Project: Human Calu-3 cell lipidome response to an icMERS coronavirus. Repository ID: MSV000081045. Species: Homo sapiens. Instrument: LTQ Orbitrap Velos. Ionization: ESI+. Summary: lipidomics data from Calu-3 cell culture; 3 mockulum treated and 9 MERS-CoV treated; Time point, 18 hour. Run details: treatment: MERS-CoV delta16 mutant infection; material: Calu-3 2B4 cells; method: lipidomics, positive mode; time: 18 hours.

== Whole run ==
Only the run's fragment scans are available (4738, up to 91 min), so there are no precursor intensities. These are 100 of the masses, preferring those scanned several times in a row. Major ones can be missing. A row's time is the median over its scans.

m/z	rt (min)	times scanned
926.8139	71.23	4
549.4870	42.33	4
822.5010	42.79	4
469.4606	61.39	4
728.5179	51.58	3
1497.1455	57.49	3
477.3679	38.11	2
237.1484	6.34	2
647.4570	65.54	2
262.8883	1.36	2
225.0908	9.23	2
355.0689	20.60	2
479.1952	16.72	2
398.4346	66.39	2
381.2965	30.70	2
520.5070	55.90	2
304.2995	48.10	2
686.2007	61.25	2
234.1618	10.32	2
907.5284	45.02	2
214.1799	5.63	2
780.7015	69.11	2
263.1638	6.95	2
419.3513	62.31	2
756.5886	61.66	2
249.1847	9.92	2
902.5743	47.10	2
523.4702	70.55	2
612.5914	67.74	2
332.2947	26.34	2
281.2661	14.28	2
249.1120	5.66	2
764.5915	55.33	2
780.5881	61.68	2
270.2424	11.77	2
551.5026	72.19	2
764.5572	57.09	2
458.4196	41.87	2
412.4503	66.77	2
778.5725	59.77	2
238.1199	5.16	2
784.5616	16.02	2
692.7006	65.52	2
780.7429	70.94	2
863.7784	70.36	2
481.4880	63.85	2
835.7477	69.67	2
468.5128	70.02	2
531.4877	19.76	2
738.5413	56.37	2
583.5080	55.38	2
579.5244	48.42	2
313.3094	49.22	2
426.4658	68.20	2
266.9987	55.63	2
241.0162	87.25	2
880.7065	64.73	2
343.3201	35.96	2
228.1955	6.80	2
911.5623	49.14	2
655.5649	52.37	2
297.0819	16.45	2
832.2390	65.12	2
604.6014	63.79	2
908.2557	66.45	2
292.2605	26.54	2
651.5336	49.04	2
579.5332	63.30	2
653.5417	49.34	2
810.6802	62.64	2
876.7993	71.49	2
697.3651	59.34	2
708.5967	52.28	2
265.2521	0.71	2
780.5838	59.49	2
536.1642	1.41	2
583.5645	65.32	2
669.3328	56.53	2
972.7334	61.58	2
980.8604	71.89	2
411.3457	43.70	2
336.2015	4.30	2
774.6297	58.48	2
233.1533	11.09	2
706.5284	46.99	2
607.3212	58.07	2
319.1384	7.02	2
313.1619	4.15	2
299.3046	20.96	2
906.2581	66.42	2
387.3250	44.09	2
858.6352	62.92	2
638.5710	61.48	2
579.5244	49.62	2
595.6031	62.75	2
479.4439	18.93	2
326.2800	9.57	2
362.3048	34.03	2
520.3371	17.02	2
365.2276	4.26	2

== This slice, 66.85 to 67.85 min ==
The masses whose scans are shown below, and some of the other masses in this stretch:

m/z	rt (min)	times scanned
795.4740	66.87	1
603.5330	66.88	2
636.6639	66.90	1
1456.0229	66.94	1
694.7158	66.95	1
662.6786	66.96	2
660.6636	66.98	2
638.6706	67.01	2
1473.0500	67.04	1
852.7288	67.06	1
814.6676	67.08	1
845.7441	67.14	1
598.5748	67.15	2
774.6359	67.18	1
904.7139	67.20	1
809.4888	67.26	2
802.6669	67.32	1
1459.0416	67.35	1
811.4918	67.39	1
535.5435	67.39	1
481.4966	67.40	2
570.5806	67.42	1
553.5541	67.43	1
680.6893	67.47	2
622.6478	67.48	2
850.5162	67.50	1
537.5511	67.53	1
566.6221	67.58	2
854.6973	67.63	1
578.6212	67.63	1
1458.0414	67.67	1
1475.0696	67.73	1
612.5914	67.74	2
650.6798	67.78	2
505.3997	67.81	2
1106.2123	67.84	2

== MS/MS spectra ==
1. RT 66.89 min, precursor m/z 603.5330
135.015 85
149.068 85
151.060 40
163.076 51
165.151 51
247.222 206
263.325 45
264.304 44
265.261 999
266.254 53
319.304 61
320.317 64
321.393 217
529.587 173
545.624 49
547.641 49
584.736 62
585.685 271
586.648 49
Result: Tentative composition C39H71O4+. Much of the strong signal is not assigned to this ion.

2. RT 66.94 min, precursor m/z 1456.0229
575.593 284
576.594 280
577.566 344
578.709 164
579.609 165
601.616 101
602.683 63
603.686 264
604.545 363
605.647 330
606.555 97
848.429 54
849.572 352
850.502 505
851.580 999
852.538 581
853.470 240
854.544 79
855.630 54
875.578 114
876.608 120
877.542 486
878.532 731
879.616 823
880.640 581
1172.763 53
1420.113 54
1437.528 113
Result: Tentative composition C81H149O17P2+. Another ion of the same compound would help confirm this. Much of the strong signal is not assigned to this ion.

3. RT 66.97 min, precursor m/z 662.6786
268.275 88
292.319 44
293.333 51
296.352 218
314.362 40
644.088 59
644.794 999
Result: Composition C44H88NO2+; not identified further. This scan alone may not settle the call. Much of the strong signal is not assigned to this ion.

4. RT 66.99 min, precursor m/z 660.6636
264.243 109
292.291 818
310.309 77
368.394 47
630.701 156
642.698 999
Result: Tentative composition C44H86NO2+. This scan alone may not settle the call. Much of the strong signal is not assigned to this ion.

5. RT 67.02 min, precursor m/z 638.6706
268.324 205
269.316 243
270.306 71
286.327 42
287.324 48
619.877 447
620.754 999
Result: Tentative composition C42H86NO2+. What was isolated is the M+2 isotope of that ion.

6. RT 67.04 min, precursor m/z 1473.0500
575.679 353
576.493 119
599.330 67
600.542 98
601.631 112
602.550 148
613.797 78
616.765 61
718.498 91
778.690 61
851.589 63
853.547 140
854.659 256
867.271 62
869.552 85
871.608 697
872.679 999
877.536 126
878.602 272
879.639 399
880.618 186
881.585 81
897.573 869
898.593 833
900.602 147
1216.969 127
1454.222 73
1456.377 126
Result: Tentative composition C81H152NO17P2+. Much of the strong signal is not assigned to this ion.

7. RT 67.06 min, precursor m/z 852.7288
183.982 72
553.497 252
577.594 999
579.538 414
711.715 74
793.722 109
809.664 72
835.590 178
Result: Tentative composition C51H98NO8+. This scan alone may not settle the call.

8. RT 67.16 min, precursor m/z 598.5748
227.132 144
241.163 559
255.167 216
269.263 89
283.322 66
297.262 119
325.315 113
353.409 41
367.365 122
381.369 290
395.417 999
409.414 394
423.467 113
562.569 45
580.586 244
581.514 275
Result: Tentative composition C37H76NO4+. Much of the strong signal is not assigned to this ion.

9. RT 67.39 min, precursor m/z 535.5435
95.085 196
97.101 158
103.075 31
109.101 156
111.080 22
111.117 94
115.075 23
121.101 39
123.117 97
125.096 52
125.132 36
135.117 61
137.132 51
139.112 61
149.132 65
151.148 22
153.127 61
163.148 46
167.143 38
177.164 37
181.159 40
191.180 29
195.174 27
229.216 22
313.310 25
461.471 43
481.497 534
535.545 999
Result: Likely inorganic or metal-containing ion. This scan alone may not settle the call. (p = 0.78)

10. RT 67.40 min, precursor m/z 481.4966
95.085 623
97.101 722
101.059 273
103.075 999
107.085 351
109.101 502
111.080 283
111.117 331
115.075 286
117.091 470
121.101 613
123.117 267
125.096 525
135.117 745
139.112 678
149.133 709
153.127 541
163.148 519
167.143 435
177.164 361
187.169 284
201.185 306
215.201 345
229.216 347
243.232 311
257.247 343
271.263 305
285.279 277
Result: Tentative composition C32H65O2+. (p = 0.81).
Fragment ions:
95.085 C7H11+
97.101 C7H13+
101.059 C5H9O2+
103.075 C5H11O2+
107.085 C8H11+
109.101 C8H13+
111.080 C7H11O+
111.117 C8H15+
115.075 C6H11O2+
117.091 C6H13O2+
121.101 C9H13+
123.117 C9H15+
125.096 C8H13O+
135.117 C10H15+
139.112 C9H15O+
149.133 C11H17+
153.127 C10H17O+
163.148 C12H19+
167.143 C11H19O+
177.164 C13H21+
187.169 C11H23O2+
201.185 C12H25O2+
215.201 C13H27O2+
229.216 C14H29O2+
243.232 C15H31O2+
257.247 C16H33O2+
271.263 C17H35O2+
285.279 C18H37O2+

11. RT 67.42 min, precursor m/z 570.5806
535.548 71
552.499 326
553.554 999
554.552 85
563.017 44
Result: Composition C36H76NO3+; not identified further. (p = 0.95).
Fragment ions:
553.554 C36H73O3+
554.552 C35H72NO3+

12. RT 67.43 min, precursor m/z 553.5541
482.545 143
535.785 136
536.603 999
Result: Likely inorganic or metal-containing ion. (p = 0.65)

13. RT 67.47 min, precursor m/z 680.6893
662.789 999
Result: Likely inorganic or metal-containing ion. (p = 0.65)

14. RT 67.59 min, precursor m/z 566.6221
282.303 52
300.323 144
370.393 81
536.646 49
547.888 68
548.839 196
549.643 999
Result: Tentative composition C38H80NO+. This scan alone may not settle the call. Much of the strong signal is not assigned to this ion.

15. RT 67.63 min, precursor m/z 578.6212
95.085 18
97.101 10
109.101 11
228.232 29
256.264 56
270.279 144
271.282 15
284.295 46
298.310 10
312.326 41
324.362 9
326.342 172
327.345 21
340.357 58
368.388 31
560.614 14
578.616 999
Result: Ranked ion formulas (unconfirmed): C39H80NO+, score 0.77. Top candidate: [M+H]+ of C39H79NO. Under C39H80NO+: peaks explained: 560.614 C39H78N+, 368.388 C24H50NO+, 340.357 C22H46NO+, 326.342 C21H44NO+, 324.362 C22H46N+, 312.326 C20H42NO+, 298.310 C19H40NO+, 284.295 C18H38NO+, 270.279 C17H36NO+, 256.264 C16H34NO+, 228.232 C14H30NO+, 109.101 C8H13+, 97.101 C7H13+, 95.085 C7H11+. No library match.

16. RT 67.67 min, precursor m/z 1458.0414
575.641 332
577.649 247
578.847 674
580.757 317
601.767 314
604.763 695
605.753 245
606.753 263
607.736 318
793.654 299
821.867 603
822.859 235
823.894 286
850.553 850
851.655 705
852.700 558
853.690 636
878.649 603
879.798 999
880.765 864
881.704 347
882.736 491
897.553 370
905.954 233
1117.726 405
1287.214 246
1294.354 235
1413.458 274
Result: Tentative composition C81H151O17P2+. Another ion of the same compound would help confirm this. Much of the strong signal is not assigned to this ion.

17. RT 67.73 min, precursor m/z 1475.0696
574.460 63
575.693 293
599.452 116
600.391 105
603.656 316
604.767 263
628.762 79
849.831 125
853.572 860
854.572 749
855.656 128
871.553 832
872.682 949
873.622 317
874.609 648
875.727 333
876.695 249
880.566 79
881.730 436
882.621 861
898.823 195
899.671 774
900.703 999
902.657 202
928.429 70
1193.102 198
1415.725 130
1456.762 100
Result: Tentative composition C81H154NO17P2+. This scan alone may not settle the call. Much of the strong signal is not assigned to this ion.

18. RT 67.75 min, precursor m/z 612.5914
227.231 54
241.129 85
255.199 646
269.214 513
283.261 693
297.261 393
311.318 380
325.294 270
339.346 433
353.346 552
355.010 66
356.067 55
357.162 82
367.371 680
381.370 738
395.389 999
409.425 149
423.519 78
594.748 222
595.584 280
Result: Composition C38H78NO4+; not identified further.

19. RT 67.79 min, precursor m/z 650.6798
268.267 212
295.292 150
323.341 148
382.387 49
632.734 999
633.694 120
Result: Composition C43H88NO2+; not identified further. This scan alone may not settle the call. Much of the strong signal is not assigned to this ion.

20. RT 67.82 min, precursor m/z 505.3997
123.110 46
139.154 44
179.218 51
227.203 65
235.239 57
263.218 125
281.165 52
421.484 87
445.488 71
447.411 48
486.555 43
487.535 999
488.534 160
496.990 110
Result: Tentative composition C30H53N2O4+. This scan alone may not settle the call. Much of the strong signal is not assigned to this ion.

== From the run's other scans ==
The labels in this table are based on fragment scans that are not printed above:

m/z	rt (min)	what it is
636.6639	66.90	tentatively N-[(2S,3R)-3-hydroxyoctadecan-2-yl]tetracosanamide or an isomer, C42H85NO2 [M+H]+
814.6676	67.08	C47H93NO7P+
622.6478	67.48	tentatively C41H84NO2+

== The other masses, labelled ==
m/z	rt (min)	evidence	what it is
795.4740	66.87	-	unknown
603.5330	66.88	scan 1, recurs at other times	tentatively C39H71O4+ (the spectrum may be mixed) (perhaps background, or a peak's tail)
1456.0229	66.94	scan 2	tentatively C81H149O17P2+ (the spectrum may be mixed)
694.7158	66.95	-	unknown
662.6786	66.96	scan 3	probably C44H88NO2+ (the spectrum may be mixed)
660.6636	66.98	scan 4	tentatively C44H86NO2+ (the spectrum may be mixed)
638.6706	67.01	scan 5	perhaps an isotope peak of C42H86NO2+
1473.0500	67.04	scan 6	tentatively C81H152NO17P2+ (the spectrum may be mixed)
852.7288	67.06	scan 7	tentatively C51H98NO8+
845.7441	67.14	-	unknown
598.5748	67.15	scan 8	tentatively C37H76NO4+ (the spectrum may be mixed)
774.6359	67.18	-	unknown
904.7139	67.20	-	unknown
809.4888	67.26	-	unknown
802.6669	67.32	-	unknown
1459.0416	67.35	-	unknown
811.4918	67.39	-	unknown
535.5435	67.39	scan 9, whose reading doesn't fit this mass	unknown
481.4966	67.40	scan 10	tentatively C32H65O2+
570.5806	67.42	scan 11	C36H76NO3+
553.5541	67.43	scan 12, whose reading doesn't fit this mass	unknown
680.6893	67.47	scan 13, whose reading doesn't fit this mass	unknown
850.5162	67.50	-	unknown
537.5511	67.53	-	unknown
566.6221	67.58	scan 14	tentatively C38H80NO+ (the spectrum may be mixed)
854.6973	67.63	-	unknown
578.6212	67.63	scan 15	unknown
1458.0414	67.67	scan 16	tentatively C81H151O17P2+ (the spectrum may be mixed)
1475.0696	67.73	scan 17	tentatively C81H154NO17P2+ (the spectrum may be mixed)
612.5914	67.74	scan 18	probably C38H78NO4+
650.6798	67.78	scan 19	probably C43H88NO2+ (the spectrum may be mixed)
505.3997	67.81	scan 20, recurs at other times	tentatively C30H53N2O4+ (the spectrum may be mixed) (perhaps background, or a peak's tail)
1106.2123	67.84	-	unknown